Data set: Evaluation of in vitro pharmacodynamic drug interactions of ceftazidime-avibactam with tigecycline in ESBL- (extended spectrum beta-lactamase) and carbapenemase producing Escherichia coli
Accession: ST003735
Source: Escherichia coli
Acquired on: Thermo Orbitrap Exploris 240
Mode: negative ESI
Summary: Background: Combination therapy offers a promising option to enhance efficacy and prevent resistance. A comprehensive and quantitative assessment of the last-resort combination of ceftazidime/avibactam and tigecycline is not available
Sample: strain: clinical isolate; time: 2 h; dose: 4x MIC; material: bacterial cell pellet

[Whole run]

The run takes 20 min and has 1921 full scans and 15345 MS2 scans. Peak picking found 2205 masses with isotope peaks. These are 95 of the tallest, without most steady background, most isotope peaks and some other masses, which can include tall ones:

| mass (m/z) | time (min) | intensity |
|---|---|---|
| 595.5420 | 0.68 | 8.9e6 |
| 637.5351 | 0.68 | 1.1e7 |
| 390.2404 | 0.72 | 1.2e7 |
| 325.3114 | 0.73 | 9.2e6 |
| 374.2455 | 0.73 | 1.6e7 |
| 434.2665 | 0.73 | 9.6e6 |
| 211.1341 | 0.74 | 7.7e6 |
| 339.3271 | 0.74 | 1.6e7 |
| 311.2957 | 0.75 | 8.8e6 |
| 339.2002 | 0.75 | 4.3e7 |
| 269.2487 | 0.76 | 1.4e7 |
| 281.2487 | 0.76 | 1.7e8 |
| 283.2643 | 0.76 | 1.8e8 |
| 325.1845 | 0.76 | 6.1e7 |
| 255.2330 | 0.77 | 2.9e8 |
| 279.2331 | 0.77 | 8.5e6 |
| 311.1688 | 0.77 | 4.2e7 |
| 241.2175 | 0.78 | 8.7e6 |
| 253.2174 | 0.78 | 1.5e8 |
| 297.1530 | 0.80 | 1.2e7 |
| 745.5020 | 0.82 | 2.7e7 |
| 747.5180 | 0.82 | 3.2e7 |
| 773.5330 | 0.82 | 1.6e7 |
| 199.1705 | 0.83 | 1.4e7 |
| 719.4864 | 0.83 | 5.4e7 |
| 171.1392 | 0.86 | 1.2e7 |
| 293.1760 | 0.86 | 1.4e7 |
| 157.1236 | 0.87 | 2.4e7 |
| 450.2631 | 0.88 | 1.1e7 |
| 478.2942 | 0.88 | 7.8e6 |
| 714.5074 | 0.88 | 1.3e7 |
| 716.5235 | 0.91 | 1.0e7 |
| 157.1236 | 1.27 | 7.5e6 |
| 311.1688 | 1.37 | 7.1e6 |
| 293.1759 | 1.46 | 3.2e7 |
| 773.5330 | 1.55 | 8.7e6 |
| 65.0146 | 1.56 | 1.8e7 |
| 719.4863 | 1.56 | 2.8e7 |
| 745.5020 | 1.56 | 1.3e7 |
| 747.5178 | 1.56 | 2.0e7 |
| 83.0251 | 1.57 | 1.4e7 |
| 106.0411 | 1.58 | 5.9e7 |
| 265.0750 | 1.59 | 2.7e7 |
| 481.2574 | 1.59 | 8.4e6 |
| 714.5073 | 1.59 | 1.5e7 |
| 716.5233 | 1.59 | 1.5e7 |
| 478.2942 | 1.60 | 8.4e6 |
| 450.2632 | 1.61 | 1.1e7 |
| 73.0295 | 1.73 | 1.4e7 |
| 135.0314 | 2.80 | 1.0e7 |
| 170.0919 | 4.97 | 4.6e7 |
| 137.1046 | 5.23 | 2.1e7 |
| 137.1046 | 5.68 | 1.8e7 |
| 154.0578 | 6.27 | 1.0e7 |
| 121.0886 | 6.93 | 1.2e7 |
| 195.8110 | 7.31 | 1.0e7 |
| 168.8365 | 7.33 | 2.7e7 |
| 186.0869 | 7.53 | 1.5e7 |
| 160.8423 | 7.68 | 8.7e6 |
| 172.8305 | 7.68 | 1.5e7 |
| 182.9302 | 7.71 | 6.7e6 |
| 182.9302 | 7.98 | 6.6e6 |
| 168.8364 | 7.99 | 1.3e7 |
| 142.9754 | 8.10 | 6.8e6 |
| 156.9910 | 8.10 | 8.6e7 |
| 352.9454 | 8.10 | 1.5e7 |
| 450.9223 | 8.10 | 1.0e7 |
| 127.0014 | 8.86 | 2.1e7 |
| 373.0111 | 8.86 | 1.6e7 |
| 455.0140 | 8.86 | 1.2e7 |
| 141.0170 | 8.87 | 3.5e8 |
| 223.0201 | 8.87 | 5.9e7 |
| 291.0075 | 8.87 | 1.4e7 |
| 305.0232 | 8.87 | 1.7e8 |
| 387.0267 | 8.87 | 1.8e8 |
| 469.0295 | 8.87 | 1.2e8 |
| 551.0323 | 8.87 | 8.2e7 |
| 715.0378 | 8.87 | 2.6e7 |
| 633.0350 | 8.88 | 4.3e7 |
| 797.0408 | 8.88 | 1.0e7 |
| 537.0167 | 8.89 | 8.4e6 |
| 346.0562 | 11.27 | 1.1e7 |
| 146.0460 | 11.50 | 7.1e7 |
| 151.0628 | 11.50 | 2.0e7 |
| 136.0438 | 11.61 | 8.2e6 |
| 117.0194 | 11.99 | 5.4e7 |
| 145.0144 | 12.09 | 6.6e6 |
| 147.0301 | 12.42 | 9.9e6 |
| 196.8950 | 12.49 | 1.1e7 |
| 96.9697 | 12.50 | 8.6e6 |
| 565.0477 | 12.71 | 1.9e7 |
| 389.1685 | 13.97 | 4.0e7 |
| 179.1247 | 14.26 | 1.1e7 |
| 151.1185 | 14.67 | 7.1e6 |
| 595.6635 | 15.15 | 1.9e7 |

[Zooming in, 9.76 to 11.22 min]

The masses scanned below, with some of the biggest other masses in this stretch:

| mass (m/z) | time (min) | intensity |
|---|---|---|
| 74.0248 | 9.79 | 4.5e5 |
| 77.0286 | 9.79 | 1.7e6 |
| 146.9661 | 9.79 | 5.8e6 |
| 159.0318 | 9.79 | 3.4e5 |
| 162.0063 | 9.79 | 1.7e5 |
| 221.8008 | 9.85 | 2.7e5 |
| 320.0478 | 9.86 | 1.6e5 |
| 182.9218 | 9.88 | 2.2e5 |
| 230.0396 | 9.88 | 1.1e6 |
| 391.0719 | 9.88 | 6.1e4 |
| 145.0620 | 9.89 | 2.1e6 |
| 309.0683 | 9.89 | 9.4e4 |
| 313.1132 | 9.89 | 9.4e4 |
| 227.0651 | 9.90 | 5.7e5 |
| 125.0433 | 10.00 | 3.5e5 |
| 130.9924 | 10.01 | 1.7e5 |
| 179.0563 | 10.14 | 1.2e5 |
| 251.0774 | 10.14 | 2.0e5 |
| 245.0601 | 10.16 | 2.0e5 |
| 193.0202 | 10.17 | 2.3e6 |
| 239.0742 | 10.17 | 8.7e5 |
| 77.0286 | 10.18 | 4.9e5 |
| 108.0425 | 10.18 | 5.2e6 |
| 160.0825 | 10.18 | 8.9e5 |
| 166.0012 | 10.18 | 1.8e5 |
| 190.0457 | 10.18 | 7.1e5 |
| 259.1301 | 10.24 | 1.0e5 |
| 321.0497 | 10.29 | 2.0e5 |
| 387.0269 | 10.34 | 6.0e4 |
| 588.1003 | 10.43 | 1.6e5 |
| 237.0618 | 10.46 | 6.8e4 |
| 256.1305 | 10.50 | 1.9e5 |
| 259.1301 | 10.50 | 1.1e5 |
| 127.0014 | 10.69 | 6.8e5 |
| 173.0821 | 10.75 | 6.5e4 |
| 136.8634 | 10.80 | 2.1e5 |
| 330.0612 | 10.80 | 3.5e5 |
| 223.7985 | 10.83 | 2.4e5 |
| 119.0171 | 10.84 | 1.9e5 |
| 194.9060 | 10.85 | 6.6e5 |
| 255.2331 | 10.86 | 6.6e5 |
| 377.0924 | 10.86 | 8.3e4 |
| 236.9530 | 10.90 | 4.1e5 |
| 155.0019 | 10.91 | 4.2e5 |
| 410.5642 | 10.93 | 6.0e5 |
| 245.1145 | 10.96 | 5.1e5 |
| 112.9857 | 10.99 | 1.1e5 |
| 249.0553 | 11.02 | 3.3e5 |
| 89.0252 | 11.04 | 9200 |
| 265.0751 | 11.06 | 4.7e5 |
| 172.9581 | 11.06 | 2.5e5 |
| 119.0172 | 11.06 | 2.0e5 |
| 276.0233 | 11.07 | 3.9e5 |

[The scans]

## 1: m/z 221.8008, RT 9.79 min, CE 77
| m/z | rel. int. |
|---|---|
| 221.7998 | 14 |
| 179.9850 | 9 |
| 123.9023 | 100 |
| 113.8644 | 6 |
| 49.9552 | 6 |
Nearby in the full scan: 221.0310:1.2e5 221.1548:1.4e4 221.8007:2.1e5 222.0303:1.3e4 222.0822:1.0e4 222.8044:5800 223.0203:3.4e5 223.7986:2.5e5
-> Reads as inorganic or metal-containing ion. Estimated probability 0.65.

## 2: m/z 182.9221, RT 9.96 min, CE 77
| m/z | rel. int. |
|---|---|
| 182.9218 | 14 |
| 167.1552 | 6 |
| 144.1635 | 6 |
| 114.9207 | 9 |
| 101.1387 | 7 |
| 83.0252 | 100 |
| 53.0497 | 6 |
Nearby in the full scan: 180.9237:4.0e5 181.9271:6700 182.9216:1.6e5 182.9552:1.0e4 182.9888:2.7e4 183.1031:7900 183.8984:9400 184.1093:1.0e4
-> Formula: undetermined. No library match.

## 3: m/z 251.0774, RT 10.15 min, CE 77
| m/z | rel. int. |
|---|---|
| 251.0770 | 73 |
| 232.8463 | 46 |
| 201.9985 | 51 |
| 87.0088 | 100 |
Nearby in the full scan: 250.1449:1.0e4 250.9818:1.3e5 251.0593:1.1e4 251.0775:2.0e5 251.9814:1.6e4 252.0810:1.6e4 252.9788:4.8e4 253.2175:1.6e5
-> Ion formula C9H15O8-; adduct and structure open. Estimated probability 0.93.
Chance of each structure for C9H16O8 [M-H]-:
- O=C(O)C1(O)CC(O)CC(C(O)C(O)CO)O1: 0.26
- COC1(C(=O)O)CC(O)C(O)C(C(O)CO)O1: 0.08
- COC(CO)C1OC(O)(C(=O)O)CC(O)C1O: 0.05
- something else: 0.61
Peaks:
- 87.0088: C3H3O3-
- 251.0770: C9H15O8- (precursor)

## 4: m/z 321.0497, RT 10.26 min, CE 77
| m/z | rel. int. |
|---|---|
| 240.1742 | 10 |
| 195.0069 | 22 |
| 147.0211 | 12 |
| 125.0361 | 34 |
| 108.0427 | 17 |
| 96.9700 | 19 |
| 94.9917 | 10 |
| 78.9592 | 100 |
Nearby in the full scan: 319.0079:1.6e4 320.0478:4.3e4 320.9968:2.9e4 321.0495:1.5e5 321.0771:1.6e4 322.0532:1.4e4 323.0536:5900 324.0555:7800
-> Ion formula C10H14N2O8P-; adduct and structure open. Estimated probability 1.00. Class: Pyrimidine nucleotides.
Peaks:
- 78.9592: O3P-
- 96.9700: H2O4P-
- 125.0361: C5H5N2O2-
- 195.0069: C5H8O6P-

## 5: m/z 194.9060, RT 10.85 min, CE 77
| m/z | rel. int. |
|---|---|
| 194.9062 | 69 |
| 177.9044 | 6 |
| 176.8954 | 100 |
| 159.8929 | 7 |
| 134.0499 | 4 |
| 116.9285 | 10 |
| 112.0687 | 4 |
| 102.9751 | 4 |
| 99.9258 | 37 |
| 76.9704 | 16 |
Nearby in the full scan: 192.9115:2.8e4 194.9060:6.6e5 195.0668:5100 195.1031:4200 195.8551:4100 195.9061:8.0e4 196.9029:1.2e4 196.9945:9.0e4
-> Reads as inorganic or metal-containing ion. Estimated probability 0.80.

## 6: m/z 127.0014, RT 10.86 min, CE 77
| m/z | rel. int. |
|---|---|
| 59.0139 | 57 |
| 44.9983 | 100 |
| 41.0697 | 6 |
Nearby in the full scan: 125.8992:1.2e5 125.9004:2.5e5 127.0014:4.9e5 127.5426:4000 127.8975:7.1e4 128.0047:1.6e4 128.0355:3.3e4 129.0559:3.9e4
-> Reads as salt cluster ion (C3H4O4Na-). This scan alone may not settle the call. Estimated probability 0.95.

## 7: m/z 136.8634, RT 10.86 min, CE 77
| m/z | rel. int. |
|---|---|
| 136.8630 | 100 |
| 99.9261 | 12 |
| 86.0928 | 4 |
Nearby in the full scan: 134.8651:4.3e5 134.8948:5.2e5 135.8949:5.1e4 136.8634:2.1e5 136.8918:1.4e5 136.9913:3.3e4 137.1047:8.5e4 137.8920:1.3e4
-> Reads as inorganic or metal-containing ion. This scan alone may not settle the call. Estimated probability 0.78. The spectrum may be mixed.

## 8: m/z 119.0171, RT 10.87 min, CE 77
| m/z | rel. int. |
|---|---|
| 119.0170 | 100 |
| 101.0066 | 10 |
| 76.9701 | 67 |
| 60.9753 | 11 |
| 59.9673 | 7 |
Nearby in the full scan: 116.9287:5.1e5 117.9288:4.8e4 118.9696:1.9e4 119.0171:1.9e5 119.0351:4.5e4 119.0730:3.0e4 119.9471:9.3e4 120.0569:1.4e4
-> Best ion formula, uncertain: C4H7O2S-. Estimated probability 0.51. Class: Sulfonyls.
Peaks:
- 60.9753: CHOS- loss of C3H6O
- 76.9701: CHO2S- loss of C3H6
- 101.0066: C4H5OS- loss of H2O
- 119.0170: C4H7O2S- (precursor)

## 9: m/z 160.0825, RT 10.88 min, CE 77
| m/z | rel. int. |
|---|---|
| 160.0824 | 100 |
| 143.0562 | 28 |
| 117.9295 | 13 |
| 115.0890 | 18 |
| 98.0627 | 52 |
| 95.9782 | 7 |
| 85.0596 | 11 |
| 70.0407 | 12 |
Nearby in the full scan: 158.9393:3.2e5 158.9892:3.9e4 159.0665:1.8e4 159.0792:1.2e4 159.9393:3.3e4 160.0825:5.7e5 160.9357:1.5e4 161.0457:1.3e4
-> Losses from the precursor: NH3 to 143.0562. Formula: undetermined. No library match.

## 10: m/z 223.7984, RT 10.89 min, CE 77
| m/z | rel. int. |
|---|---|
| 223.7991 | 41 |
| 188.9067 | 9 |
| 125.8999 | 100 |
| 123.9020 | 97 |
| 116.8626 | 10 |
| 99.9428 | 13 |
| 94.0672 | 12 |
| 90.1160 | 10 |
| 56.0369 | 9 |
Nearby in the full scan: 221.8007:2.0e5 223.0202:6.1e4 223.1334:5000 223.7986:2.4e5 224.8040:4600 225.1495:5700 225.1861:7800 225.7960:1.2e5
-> Reads as inorganic or metal-containing ion. This scan alone may not settle the call. Estimated probability 0.78.

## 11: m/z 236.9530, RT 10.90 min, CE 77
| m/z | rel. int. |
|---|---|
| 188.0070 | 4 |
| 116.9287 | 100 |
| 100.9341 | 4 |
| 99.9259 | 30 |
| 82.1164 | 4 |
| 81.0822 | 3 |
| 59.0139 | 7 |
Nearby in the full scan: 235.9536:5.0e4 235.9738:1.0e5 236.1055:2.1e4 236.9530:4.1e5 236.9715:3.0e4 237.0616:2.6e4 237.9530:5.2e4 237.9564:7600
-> Reads as inorganic or metal-containing ion. This scan alone may not settle the call. Estimated probability 0.78.

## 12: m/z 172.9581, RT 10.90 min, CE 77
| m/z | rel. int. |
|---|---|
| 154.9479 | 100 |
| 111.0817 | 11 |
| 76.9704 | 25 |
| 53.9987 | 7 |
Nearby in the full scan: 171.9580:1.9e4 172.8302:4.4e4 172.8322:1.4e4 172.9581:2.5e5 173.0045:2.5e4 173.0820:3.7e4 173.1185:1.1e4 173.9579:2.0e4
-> Reads as inorganic or metal-containing ion. Estimated probability 0.80.

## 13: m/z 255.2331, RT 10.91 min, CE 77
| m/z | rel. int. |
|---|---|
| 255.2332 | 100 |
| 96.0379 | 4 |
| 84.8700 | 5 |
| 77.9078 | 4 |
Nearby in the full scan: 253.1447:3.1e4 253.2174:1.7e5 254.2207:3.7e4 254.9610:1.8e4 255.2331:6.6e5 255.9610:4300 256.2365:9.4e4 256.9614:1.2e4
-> Ion formula C16H31O2-; adduct and structure open.

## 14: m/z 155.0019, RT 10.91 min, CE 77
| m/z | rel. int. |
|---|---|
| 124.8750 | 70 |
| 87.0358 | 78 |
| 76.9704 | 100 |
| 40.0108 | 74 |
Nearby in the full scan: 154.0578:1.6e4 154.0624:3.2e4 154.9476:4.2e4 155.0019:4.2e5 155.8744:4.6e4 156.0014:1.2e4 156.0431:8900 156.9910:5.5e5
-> Best ion formula, uncertain: C3H7O5S-.

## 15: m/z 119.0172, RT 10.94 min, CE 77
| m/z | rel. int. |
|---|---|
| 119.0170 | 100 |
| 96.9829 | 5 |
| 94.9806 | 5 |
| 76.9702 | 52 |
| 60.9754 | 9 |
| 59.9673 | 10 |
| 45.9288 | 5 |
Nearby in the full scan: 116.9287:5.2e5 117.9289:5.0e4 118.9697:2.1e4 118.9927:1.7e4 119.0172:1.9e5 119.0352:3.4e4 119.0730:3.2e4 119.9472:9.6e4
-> Best ion formula, uncertain: C4H7O2S-. Estimated probability 0.51. Class: Sulfonyls.
Peaks:
- 60.9754: CHOS- loss of C3H6O
- 76.9702: CHO2S- loss of C3H6
- 119.0170: C4H7O2S- (precursor)

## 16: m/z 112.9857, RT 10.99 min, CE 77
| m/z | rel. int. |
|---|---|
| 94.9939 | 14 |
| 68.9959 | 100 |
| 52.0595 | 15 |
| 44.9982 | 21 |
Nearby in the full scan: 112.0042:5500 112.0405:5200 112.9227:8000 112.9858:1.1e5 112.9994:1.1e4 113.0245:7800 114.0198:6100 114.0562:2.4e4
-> C2F3O2-; most likely C2HF3O2 as [M-H]-. No structure assigned. Estimated probability 0.94. Class: Carboxylic acids and derivatives.
Chance of each structure for C2HF3O2 [M-H]-:
- Trifluoroacetic acid, O=C(O)C(F)(F)F: 0.49
- 2,2-difluoro-2-hydroxyacetyl fluoride, O=C(F)C(O)(F)F: 0.10
- 3,3,4-trifluorodioxetane, FC1OOC1(F)F: 0.05
- something else: 0.36
Peaks:
- 68.9959: CF3- loss of CO2

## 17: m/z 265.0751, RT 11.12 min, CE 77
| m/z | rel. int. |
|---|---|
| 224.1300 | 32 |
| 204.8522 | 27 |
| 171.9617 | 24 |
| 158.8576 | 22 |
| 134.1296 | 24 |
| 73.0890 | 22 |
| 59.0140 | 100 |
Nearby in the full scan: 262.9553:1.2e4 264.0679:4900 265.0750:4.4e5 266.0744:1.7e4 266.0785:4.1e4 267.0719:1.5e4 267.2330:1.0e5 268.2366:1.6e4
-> Ion formula C10H17O6S-; adduct and structure open. This scan alone may not settle the call. Much of the strong signal is not assigned to this ion.

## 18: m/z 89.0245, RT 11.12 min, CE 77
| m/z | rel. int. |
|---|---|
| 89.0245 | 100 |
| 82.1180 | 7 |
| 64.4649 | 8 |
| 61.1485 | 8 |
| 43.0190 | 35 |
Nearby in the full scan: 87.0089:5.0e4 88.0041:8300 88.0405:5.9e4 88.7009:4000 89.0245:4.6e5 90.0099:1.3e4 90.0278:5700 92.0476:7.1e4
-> Ion formula C3H5O3-; adduct and structure open. Estimated probability 1.00.
Peaks:
- 43.0190: C2H3O- loss of CH2O2
- 89.0245: C3H5O3- (precursor)

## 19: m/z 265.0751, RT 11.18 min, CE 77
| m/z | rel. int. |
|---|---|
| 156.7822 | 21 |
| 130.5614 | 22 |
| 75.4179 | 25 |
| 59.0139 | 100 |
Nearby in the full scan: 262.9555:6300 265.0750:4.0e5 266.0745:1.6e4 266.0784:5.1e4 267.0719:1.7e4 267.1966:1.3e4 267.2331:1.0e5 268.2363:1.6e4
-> Ion formula C10H17O6S-; adduct and structure open. This scan alone may not settle the call. Estimated probability 0.91.
Peaks:
- 59.0139: C2H3O2-

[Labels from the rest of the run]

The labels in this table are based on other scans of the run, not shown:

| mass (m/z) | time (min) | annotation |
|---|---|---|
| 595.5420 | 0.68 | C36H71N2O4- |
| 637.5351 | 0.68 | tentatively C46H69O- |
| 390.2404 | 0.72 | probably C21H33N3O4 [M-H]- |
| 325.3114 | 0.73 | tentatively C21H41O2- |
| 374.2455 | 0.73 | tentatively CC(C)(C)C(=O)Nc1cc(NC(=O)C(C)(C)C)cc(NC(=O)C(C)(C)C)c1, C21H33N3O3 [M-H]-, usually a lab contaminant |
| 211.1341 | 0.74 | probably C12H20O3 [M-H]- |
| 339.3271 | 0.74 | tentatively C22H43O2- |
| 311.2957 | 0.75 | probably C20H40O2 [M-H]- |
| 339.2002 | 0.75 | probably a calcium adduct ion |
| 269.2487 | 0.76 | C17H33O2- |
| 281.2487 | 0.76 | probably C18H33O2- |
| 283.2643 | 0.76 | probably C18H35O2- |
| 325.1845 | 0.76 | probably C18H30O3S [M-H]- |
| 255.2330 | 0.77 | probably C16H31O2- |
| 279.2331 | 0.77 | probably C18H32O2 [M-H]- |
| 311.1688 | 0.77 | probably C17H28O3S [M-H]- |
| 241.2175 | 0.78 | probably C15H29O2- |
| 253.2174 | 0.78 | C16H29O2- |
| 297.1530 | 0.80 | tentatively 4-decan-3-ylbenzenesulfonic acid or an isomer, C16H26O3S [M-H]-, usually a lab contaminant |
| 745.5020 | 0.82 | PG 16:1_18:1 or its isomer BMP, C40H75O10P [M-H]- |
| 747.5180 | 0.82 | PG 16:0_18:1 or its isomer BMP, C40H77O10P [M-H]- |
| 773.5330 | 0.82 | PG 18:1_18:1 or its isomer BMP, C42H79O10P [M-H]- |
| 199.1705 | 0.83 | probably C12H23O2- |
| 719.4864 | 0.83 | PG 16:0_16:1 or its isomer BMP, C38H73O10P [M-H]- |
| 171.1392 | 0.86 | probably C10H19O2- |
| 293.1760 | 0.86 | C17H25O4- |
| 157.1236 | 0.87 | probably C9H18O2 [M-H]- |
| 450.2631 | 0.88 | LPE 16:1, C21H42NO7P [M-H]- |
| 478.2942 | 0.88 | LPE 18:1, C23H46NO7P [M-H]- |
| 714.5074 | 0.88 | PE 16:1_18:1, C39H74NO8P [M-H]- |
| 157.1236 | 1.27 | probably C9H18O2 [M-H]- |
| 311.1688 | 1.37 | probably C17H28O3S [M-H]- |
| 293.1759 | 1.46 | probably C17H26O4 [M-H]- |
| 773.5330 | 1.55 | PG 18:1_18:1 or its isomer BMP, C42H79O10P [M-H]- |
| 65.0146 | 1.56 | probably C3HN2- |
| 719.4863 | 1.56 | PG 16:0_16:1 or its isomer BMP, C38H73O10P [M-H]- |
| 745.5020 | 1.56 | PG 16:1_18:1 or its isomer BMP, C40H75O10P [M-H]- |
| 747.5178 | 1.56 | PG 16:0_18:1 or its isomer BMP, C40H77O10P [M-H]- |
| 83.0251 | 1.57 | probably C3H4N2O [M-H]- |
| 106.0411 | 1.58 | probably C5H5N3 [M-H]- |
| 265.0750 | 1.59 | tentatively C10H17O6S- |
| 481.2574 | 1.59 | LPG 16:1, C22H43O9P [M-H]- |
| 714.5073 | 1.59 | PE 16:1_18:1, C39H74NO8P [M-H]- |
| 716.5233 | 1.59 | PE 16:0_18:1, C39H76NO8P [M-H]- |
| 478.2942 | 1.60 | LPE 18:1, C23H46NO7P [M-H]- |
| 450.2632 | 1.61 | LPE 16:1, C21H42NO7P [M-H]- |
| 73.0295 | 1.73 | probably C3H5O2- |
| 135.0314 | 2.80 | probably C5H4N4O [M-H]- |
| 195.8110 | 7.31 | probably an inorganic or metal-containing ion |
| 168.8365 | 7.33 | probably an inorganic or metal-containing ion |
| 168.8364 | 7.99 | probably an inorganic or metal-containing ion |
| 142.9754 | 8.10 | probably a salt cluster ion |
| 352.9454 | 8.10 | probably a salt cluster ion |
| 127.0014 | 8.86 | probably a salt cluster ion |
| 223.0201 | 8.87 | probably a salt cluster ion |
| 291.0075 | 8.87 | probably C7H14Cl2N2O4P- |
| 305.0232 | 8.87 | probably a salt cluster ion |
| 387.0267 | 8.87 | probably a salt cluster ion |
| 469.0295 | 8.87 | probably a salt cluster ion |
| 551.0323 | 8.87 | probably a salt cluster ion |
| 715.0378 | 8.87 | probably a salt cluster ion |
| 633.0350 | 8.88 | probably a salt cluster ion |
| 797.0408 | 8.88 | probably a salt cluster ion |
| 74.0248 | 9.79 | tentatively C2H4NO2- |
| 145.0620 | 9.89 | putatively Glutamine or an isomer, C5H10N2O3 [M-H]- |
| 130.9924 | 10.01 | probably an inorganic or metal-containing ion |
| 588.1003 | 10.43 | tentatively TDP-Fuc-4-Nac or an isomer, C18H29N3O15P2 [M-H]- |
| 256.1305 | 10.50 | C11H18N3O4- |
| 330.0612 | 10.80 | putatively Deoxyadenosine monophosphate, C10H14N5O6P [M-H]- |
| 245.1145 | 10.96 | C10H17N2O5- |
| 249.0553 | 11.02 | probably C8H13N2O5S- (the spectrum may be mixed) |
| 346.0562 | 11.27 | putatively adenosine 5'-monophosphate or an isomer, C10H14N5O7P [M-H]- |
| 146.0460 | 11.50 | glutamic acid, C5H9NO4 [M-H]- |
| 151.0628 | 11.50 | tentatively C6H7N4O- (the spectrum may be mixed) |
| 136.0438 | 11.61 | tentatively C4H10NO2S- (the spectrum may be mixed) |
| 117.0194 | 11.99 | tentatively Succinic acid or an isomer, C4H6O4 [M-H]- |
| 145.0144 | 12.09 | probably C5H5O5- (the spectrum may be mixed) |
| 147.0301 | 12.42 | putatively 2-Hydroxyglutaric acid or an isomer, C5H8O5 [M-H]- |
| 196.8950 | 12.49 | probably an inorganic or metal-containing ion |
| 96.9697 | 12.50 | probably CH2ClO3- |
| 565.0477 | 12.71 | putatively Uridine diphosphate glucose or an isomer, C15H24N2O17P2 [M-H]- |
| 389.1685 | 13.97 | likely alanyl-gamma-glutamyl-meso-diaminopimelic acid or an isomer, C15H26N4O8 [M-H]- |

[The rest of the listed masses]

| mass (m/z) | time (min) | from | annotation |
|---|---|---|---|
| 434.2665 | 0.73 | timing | probably [M+CH3COO]- of the molecule that gives 374.2455 (C21H33N3O3), usually a lab contaminant |
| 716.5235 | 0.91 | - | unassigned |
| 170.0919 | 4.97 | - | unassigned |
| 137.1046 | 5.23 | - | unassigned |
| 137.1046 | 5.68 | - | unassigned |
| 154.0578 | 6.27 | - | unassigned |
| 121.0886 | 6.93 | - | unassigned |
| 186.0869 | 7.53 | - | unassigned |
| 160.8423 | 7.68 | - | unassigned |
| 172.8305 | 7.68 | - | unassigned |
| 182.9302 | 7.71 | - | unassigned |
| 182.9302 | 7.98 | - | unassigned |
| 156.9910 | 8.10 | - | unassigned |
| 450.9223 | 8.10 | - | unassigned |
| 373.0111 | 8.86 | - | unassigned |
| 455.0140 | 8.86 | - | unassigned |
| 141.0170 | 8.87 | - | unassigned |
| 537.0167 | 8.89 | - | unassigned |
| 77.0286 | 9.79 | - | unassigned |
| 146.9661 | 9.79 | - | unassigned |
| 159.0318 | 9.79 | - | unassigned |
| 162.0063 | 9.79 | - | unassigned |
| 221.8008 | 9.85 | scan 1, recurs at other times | probably an inorganic or metal-containing ion (perhaps background, or a peak's tail) |
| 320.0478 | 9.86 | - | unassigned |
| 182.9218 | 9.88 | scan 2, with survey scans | probably an isotope peak of 180.9238 |
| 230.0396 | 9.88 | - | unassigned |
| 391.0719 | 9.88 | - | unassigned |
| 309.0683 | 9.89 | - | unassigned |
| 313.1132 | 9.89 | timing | probably [2M+Na-2H]- of the molecule that gives 145.0620 (putatively Glutamine or an isomer) |
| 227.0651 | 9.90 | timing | probably [M-H+CH3COONa]- of the molecule that gives 145.0620 (putatively Glutamine or an isomer) |
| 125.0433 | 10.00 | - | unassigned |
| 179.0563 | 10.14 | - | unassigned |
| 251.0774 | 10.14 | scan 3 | C9H15O8- |
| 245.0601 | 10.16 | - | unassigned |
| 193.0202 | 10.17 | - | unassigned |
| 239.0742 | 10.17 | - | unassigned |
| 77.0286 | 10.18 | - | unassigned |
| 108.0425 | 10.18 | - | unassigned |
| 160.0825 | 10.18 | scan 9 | unassigned |
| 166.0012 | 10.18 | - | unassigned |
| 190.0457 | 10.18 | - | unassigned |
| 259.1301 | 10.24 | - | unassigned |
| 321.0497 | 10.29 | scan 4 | C10H14N2O8P- |
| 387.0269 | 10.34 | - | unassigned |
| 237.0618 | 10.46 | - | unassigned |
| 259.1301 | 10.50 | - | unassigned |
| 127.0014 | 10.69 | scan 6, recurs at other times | probably a salt cluster ion (perhaps background, or a peak's tail) |
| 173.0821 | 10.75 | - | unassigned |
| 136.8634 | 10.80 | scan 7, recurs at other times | probably an inorganic or metal-containing ion (perhaps background, or a peak's tail) |
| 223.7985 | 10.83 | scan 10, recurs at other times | probably an inorganic or metal-containing ion (perhaps background, or a peak's tail) |
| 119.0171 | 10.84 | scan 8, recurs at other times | tentatively C4H7O2S- (perhaps background, or a peak's tail) |
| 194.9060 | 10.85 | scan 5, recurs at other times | probably an inorganic or metal-containing ion (perhaps background, or a peak's tail) |
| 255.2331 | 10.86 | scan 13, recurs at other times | probably C16H31O2- (perhaps background, or a peak's tail) |
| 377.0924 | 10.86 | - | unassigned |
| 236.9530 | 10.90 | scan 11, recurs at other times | probably an inorganic or metal-containing ion (perhaps background, or a peak's tail) |
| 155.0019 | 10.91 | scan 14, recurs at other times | tentatively C3H7O5S- (perhaps background, or a peak's tail) |
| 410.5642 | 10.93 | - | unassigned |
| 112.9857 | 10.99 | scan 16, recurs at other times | probably C2HF3O2 [M-H]- (perhaps background, or a peak's tail) |
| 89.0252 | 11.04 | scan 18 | C3H5O3- |
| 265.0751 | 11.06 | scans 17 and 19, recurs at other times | probably C10H17O6S- (the spectrum may be mixed) (perhaps background, or a peak's tail) |
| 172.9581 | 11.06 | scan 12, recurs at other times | probably an inorganic or metal-containing ion (perhaps background, or a peak's tail) |
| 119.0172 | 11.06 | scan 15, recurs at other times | tentatively C4H7O2S- (perhaps background, or a peak's tail) |
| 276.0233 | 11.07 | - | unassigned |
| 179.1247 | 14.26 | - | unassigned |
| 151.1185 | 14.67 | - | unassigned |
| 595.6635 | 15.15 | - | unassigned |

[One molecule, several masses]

- At 0.73 min, 2 masses probably come from one molecule, tentatively CC(C)(C)C(=O)Nc1cc(NC(=O)C(C)(C)C)cc(NC(=O)C(C)(C)C)c1 (C21H33N3O3), usually a lab contaminant: 374.2455 [M-H]- and 434.2665 [M+CH3COO]-.
- At 9.89 min, 3 masses probably come from one molecule, putatively Glutamine or an isomer (C5H10N2O3): 145.0620 [M-H]-, 227.0651 [M-H+CH3COONa]- and 313.1132 [2M+Na-2H]-.